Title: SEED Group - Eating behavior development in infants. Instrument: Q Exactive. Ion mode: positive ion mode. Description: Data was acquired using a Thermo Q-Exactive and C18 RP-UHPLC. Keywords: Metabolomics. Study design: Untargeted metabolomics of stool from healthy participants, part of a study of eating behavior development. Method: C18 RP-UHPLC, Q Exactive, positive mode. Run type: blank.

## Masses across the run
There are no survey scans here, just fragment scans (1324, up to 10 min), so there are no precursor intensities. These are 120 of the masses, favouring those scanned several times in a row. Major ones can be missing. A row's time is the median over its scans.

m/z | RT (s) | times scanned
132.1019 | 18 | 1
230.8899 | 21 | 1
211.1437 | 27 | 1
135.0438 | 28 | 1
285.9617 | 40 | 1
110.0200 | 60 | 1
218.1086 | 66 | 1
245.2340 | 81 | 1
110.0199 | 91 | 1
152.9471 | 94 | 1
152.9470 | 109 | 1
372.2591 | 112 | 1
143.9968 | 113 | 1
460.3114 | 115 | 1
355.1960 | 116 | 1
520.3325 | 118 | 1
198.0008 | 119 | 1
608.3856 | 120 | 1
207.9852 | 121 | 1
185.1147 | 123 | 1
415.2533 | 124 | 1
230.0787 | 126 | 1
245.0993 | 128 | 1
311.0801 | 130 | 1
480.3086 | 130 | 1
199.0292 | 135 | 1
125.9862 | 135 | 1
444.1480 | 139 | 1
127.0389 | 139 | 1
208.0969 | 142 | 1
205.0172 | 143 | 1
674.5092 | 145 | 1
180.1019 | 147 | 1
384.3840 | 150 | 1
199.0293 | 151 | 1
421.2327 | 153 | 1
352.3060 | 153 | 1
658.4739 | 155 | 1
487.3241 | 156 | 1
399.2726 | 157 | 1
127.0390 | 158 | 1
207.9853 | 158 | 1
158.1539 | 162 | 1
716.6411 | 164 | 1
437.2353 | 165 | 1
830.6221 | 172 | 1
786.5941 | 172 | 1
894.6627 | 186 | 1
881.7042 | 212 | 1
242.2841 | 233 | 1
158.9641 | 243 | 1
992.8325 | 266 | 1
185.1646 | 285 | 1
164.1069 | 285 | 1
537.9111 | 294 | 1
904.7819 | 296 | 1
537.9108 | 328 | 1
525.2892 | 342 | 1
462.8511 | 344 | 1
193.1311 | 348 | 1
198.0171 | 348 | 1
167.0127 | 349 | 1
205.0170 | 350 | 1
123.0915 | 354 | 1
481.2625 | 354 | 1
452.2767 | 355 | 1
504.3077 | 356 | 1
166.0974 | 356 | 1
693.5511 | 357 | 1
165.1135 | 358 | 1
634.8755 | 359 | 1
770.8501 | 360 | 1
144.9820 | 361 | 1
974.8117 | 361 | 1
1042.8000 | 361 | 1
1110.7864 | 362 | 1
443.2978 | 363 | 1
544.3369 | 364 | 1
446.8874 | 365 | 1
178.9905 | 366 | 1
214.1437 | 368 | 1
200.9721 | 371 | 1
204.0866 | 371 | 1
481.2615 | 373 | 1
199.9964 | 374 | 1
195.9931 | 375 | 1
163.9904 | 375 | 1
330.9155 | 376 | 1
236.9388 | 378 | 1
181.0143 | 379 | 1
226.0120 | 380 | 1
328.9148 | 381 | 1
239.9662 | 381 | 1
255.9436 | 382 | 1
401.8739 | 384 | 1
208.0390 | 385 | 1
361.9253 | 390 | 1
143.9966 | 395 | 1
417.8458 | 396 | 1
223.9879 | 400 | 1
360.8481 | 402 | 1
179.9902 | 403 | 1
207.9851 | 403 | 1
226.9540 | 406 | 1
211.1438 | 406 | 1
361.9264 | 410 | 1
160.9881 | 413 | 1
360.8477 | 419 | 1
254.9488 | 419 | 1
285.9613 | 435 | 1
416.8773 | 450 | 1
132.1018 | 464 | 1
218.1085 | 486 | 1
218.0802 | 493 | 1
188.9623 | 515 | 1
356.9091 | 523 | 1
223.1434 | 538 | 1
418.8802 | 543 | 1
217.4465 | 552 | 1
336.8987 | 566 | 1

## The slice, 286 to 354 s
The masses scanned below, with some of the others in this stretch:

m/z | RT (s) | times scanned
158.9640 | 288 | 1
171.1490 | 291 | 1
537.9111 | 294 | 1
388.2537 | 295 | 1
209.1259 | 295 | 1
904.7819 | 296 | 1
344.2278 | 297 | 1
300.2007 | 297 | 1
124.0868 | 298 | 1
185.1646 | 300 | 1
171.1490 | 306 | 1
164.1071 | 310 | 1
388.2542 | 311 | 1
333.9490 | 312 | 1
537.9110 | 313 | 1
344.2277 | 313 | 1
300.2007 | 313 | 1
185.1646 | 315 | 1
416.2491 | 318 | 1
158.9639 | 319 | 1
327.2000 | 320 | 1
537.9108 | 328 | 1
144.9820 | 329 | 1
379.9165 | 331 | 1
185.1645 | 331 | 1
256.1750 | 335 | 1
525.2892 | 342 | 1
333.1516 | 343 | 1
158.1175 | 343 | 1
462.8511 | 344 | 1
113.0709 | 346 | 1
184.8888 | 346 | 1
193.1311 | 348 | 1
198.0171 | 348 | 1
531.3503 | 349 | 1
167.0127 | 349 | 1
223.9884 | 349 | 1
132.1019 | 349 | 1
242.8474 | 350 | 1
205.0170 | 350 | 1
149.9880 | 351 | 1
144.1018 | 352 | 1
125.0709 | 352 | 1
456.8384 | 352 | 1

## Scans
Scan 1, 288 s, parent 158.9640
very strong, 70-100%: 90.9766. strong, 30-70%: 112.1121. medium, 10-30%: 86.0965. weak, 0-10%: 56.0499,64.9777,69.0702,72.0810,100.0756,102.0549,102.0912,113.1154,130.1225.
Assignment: Unassigned.

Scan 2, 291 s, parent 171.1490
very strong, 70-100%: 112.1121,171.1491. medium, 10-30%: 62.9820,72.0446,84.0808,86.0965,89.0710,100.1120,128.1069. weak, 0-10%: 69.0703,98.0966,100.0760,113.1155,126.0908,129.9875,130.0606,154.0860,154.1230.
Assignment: C9H19N2O+; most likely C9H18N2O as [M+H]+. No structure assigned. Confidence 0.85.
Annotated peaks:
69.0703 C5H9+
72.0446 C3H6NO+ loss of C6H13N
84.0808 C5H10N+ loss of C4H9NO
86.0965 C5H12N+ loss of C4H7NO
89.0710 C3H9N2O+ loss of C6H10
98.0966 C6H12N+ loss of C3H7NO
100.1120 C6H14N+ loss of C3H5NO
112.1121 C7H14N+ loss of C2H5NO
128.1069 C7H14NO+ loss of C2H5N
154.1230 C9H16NO+ loss of NH3
171.1491 C9H19N2O+ (precursor)

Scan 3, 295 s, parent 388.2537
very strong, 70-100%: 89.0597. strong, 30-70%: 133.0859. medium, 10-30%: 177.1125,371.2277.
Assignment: Octaethylene glycol, OCCOCCOCCOCCOCCOCCOCCOCCO; C16H34O9, [M+NH4]+. No standard was run. Confidence 0.90. Class: Organooxygen compounds.
Annotated peaks:
89.0597 C4H9O2+ from *CCOCCO
133.0859 C6H13O3+ from *CCOCCOCCO
177.1125 C8H17O4+ from *CCOCCOCCOCCO
371.2277 C16H35O9+ loss of NH3
Possible structures for C16H34O9 [M+NH4]+ (probability):
Octaethylene glycol, OCCOCCOCCOCCOCCOCCOCCOCCO: 90%
other: 10%

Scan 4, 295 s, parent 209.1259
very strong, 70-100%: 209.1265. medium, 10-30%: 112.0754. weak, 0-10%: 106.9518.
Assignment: N-(5-acetamidopentyl)acetamide, CC(=O)NCCCCCNC(C)=O; C9H18N2O2, [M+Na]+. No standard was run. Confidence 0.93. Class: Carboxylic acids and derivatives. Another ion of the same compound would help confirm this.
Annotated peaks:
112.0754 C6H10NO+ loss of C3H8NNaO
209.1265 C9H18N2NaO2+ (precursor)

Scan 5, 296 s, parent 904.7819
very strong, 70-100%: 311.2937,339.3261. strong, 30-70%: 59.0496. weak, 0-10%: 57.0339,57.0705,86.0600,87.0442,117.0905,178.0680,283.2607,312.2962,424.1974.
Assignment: Small ions: 87.0442 C4H7O2+, 86.0600 C4H8NO+, 59.0496 C3H7O+.

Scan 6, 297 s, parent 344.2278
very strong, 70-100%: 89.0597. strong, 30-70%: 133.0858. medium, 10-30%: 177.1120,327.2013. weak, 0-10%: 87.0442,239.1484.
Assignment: heptaethylene glycol, OCCOCCOCCOCCOCCOCCOCCO; C14H30O8, [M+NH4]+. No standard was run. Confidence 0.96. Class: Organooxygen compounds.
Annotated peaks:
87.0442 C4H7O2+
89.0597 C4H9O2+ from *CCOCCO
133.0858 C6H13O3+ from *CCOCCOCCO
177.1120 C8H17O4+ from *CCOCCOCCOCCO
327.2013 C14H31O8+ loss of NH3
Possible structures for C14H30O8 [M+NH4]+ (probability):
heptaethylene glycol, OCCOCCOCCOCCOCCOCCOCCO: 96%
other: 4%

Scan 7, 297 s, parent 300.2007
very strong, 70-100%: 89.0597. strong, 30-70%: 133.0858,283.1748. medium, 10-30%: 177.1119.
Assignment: Hexaethylene glycol, OCCOCCOCCOCCOCCOCCO; C12H26O7, [M+NH4]+. No standard was run. Confidence 0.94. Class: Organooxygen compounds.
Annotated peaks:
89.0597 C4H9O2+ from *CCOCCO
133.0858 C6H13O3+ from *CCOCCOCCO
283.1748 C12H27O7+ loss of NH3
Possible structures for C12H26O7 [M+NH4]+ (probability):
Hexaethylene glycol, OCCOCCOCCOCCOCCOCCO: 94%
other: 6%

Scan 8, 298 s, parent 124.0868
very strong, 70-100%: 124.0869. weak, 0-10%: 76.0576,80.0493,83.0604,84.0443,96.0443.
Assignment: The ion is C6H10N3+. Confidence 0.99.
Annotated peaks:
80.0493 C5H6N+ loss of CH4N2
83.0604 C4H7N2+ loss of C2H3N
124.0869 C6H10N3+ (precursor)

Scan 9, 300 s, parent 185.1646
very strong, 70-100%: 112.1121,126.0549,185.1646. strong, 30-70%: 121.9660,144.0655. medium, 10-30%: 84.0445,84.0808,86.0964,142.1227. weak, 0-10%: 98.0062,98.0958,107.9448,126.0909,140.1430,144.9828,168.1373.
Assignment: The ion is C10H21N2O+. Confidence 0.99.
Annotated peaks:
84.0445 C4H6NO+
84.0808 C5H10N+
86.0964 C5H12N+ loss of C5H9NO
98.0958 C6H12N+ loss of C4H9NO
112.1121 C7H14N+ loss of C3H7NO
126.0909 C7H12NO+ loss of C3H9N
140.1430 C9H18N+ loss of CH3NO
142.1227 C8H16NO+ loss of C2H5N
168.1373 C10H18NO+ loss of NH3
185.1646 C10H21N2O+ (precursor)

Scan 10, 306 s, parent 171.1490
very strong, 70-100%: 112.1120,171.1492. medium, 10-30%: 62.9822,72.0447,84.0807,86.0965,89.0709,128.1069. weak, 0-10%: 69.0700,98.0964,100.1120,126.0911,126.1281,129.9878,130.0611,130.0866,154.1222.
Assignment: C9H19N2O+; most likely C9H18N2O as [M+H]+. No structure assigned. Confidence 0.85.
Annotated peaks:
72.0447 C3H6NO+ loss of C6H13N
84.0807 C5H10N+ loss of C4H9NO
86.0965 C5H12N+ loss of C4H7NO
89.0709 C3H9N2O+ loss of C6H10
98.0964 C6H12N+ loss of C3H7NO
100.1120 C6H14N+ loss of C3H5NO
112.1120 C7H14N+ loss of C2H5NO
128.1069 C7H14NO+ loss of C2H5N
154.1222 C9H16NO+ loss of NH3
171.1492 C9H19N2O+ (precursor)

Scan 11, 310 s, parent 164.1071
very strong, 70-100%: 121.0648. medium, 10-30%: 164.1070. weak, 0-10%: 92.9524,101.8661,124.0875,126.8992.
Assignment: The ion is C10H14NO+. Confidence 0.96.
Annotated peaks:
121.0648 C8H9O+ loss of C2H5N
164.1070 C10H14NO+ (precursor)

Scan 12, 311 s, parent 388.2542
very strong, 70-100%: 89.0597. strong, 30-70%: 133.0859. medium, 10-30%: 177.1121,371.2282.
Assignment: Octaethylene glycol, OCCOCCOCCOCCOCCOCCOCCOCCO; C16H34O9, [M+NH4]+. No standard was run. Confidence 0.90. Class: Organooxygen compounds.
Annotated peaks:
89.0597 C4H9O2+ from *CCOCCO
133.0859 C6H13O3+ from *CCOCCOCCO
177.1121 C8H17O4+ from *CCOCCOCCOCCO
371.2282 C16H35O9+ loss of NH3
Possible structures for C16H34O9 [M+NH4]+ (probability):
Octaethylene glycol, OCCOCCOCCOCCOCCOCCOCCOCCO: 90%
other: 10%

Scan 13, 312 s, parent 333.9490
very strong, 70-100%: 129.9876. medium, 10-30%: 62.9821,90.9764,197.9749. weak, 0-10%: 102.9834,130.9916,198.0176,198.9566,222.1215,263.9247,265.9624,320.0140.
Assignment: Reads as inorganic or metal-containing ion. Confidence 0.80.

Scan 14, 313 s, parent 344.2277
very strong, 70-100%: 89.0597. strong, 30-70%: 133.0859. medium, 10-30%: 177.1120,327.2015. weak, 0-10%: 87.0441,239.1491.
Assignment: heptaethylene glycol, OCCOCCOCCOCCOCCOCCOCCO; C14H30O8, [M+NH4]+. No standard was run. Confidence 0.96. Class: Organooxygen compounds.
Annotated peaks:
89.0597 C4H9O2+ from *CCOCCO
133.0859 C6H13O3+ from *CCOCCOCCO
177.1120 C8H17O4+ from *CCOCCOCCOCCO
327.2015 C14H31O8+ loss of NH3
Possible structures for C14H30O8 [M+NH4]+ (probability):
heptaethylene glycol, OCCOCCOCCOCCOCCOCCOCCO: 96%
other: 4%

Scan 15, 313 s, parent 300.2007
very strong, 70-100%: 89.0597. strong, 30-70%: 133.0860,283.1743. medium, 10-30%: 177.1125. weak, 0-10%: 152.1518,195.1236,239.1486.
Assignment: Hexaethylene glycol, OCCOCCOCCOCCOCCOCCO; C12H26O7, [M+NH4]+. No standard was run. Confidence 0.94. Class: Organooxygen compounds.
Annotated peaks:
89.0597 C4H9O2+ from *CCOCCO
133.0860 C6H13O3+ from *CCOCCOCCO
283.1743 C12H27O7+ loss of NH3
Possible structures for C12H26O7 [M+NH4]+ (probability):
Hexaethylene glycol, OCCOCCOCCOCCOCCOCCO: 94%
other: 6%

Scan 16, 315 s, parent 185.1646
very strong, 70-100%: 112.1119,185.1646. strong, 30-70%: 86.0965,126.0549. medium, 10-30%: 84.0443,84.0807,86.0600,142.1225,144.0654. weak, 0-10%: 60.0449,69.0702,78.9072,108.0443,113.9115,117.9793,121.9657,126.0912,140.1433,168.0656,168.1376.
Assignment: The ion is C10H21N2O+. Confidence 0.99.
Annotated peaks:
60.0449 C2H6NO+
69.0702 C5H9+
84.0443 C4H6NO+
84.0807 C5H10N+
86.0600 C4H8NO+ loss of C6H13N
86.0965 C5H12N+ loss of C5H9NO
112.1119 C7H14N+ loss of C3H7NO
126.0912 C7H12NO+ loss of C3H9N
140.1433 C9H18N+ loss of CH3NO
142.1225 C8H16NO+ loss of C2H5N
168.1376 C10H18NO+ loss of NH3
185.1646 C10H21N2O+ (precursor)

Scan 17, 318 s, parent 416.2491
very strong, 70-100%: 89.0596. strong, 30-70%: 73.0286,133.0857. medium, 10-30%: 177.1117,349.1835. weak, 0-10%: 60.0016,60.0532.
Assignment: C17H38NO10+; most likely C17H34O10 as [M+NH4]+. No structure assigned. Confidence 0.90. Class: Carboxylic acids and derivatives.
Annotated peaks:
73.0286 C3H5O2+
89.0596 C4H9O2+
133.0857 C6H13O3+
177.1117 C8H17O4+
Possible structures for C17H34O10 [M+NH4]+ (probability):
O=COCCOCCOCCOCCOCCOCCOCCOCCO (in silico): 21%
other: 79%

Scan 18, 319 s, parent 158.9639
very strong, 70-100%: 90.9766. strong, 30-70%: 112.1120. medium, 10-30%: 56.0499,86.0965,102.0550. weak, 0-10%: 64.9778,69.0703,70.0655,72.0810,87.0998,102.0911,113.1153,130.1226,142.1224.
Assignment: Unknown.

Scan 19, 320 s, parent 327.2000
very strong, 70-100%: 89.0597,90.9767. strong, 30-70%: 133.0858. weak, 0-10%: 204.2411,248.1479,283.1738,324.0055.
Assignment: Likely heptaethylene glycol, OCCOCCOCCOCCOCCOCCOCCO or a close isomer (C14H30O8, [M+H]+). Confidence 0.78. Class: Organooxygen compounds.
Annotated peaks:
89.0597 C4H9O2+
133.0858 C6H13O3+
283.1738 C12H27O7+ loss of C2H4O
Possible structures for C14H30O8 [M+H]+ (probability):
heptaethylene glycol, OCCOCCOCCOCCOCCOCCOCCO: 43%
other: 57%

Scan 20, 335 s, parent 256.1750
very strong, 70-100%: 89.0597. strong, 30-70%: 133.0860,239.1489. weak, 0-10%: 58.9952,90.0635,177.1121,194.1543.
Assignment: Likely pentaethylene glycol, OCCOCCOCCOCCOCCO or a close isomer (C10H22O6, [M+NH4]+). Confidence 0.74. Class: Organooxygen compounds.
Annotated peaks:
89.0597 C4H9O2+
133.0860 C6H13O3+
177.1121 C8H17O4+
239.1489 C10H23O6+ loss of NH3
Possible structures for C10H22O6 [M+NH4]+ (probability):
pentaethylene glycol, OCCOCCOCCOCCOCCO: 45%
other: 55%

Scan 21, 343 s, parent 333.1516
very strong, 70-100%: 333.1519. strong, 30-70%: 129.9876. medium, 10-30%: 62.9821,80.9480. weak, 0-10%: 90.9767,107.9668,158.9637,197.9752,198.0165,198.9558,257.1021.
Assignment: Tentative composition C18H22NO5+. What was isolated is the M+1 isotope of that ion.

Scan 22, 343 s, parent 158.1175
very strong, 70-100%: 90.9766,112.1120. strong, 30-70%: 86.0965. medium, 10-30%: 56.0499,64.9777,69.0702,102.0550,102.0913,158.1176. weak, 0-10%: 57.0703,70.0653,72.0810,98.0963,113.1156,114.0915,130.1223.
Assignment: C8H16NO2+; most likely C8H15NO2 as [M+H]+. No structure assigned. Confidence 0.90. Class: Carboxylic acids and derivatives.
Annotated peaks:
56.0499 C3H6N+
69.0702 C5H9+ loss of C3H7NO2
70.0653 C4H8N+ loss of C4H8O2
72.0810 C4H10N+ loss of C4H6O2
86.0965 C5H12N+ loss of C3H4O2
102.0550 C4H8NO2+ loss of C4H8
102.0913 C5H12NO+ loss of C3H4O
112.1120 C7H14N+ loss of CH2O2
114.0915 C6H12NO+ loss of C2H4O
130.1223 C7H16NO+ loss of CO
158.1176 C8H16NO2+ (precursor)
Possible structures for C8H15NO2 [M+H]+ (probability):
2-(ethenylamino)-4-methylpentanoic acid, C=CNC(CC(C)C)C(=O)O: 7%
2-methyl-4-(2-methylpropyl)-1,3-oxazolidin-5-one, CC(C)CC1NC(C)OC1=O: 7%
other: 86%

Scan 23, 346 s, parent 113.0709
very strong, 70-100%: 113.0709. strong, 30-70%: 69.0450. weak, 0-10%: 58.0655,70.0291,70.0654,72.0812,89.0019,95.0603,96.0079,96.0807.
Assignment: C5H9N2O+; most likely C5H8N2O as [M+H]+. No structure assigned. Confidence 0.82.
Annotated peaks:
58.0655 C3H8N+ loss of C2HNO
69.0450 C3H5N2+ loss of C2H4O
70.0291 C3H4NO+ loss of C2H5N
113.0709 C5H9N2O+ (precursor)
Possible structures for C5H8N2O [M+H]+ (probability):
OCCn1ccnc1: 28%
other: 72%

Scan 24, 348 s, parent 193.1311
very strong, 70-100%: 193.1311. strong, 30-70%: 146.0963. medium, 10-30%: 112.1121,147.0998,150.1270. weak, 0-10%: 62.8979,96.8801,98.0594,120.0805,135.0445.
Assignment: The ion is C9H18N2NaO+. Another ion of the same compound would help confirm this.

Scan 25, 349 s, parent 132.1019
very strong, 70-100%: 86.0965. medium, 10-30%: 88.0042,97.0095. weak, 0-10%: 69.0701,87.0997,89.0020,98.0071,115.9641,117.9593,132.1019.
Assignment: C6H14NO2+; most likely C6H13NO2 as [M+H]+. No structure assigned. Confidence 1.00. Class: Carboxylic acids and derivatives.
Annotated peaks:
69.0701 C5H9+ loss of CH5NO2
86.0965 C5H12N+ loss of CH2O2
132.1019 C6H14NO2+ (precursor)
Possible structures for C6H13NO2 [M+H]+ (probability):
Leucine, CC(C)CC(N)C(=O)O: 12%
Isoleucine, CCC(C)C(N)C(=O)O: 6%
Norleucine, CCCCC(N)C(=O)O: 4%
other: 78%

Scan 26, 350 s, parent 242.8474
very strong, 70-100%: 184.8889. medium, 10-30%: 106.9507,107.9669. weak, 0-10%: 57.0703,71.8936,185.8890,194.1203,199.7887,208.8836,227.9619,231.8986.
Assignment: Reads as inorganic or metal-containing ion. Confidence 0.80.

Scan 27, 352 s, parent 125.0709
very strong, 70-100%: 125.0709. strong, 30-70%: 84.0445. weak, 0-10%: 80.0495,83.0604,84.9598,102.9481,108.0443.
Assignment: The ion is C6H9N2O+. Confidence 1.00.
Annotated peaks:
80.0495 C5H6N+ loss of CH3NO
84.0445 C4H6NO+ loss of C2H3N
108.0443 C6H6NO+ loss of NH3
125.0709 C6H9N2O+ (precursor)

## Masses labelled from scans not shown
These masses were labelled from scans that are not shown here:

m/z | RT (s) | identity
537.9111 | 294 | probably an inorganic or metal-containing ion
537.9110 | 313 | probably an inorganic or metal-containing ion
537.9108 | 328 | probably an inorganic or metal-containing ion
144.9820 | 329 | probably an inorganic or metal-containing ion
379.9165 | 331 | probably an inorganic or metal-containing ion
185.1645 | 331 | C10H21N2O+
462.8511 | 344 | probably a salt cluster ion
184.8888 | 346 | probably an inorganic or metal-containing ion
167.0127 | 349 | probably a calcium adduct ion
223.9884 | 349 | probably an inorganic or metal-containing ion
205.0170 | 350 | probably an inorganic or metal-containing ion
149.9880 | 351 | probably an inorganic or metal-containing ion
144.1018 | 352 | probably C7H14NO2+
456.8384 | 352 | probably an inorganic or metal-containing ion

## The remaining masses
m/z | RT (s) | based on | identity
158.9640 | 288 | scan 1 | unknown
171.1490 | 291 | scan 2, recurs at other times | probably C9H18N2O [M+H]+ (perhaps background, or a peak's tail)
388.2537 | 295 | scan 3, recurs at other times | Octaethylene glycol, C16H34O9 [M+NH4]+, usually a lab contaminant (perhaps background, or a peak's tail)
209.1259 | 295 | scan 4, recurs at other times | likely N-(5-acetamidopentyl)acetamide, C9H18N2O2 [M+Na]+ (perhaps background, or a peak's tail)
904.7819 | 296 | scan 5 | unknown
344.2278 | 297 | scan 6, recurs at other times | heptaethylene glycol, C14H30O8 [M+NH4]+, usually a lab contaminant (perhaps background, or a peak's tail)
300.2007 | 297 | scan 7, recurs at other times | Hexaethylene glycol, C12H26O7 [M+NH4]+, usually a lab contaminant (perhaps background, or a peak's tail)
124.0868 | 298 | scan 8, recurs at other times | C6H10N3+ (perhaps background, or a peak's tail)
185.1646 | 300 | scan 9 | C10H21N2O+
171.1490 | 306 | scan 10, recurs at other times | probably C9H18N2O [M+H]+ (perhaps background, or a peak's tail)
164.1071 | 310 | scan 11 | C10H14NO+
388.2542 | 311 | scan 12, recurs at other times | Octaethylene glycol, C16H34O9 [M+NH4]+, usually a lab contaminant (perhaps background, or a peak's tail)
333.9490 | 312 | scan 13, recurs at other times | probably an inorganic or metal-containing ion (perhaps background, or a peak's tail)
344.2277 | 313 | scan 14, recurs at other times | heptaethylene glycol, C14H30O8 [M+NH4]+, usually a lab contaminant (perhaps background, or a peak's tail)
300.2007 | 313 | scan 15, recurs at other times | Hexaethylene glycol, C12H26O7 [M+NH4]+, usually a lab contaminant (perhaps background, or a peak's tail)
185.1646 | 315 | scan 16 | C10H21N2O+
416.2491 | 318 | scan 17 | probably C17H34O10 [M+NH4]+
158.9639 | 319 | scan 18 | unknown
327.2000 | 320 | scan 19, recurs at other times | likely heptaethylene glycol or an isomer, C14H30O8 [M+H]+, usually a lab contaminant (perhaps background, or a peak's tail)
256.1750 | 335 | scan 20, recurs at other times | likely pentaethylene glycol or an isomer, C10H22O6 [M+NH4]+, usually a lab contaminant (perhaps background, or a peak's tail)
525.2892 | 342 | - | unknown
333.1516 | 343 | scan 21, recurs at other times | perhaps an isotope peak of C18H22NO5+ (perhaps background, or a peak's tail)
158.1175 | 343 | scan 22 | probably C8H15NO2 [M+H]+
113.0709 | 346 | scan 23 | probably C5H8N2O [M+H]+
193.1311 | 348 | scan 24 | probably C9H18N2NaO+
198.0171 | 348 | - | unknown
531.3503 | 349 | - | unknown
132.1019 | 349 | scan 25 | probably C6H13NO2 [M+H]+
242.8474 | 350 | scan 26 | probably an inorganic or metal-containing ion
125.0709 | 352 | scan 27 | C6H9N2O+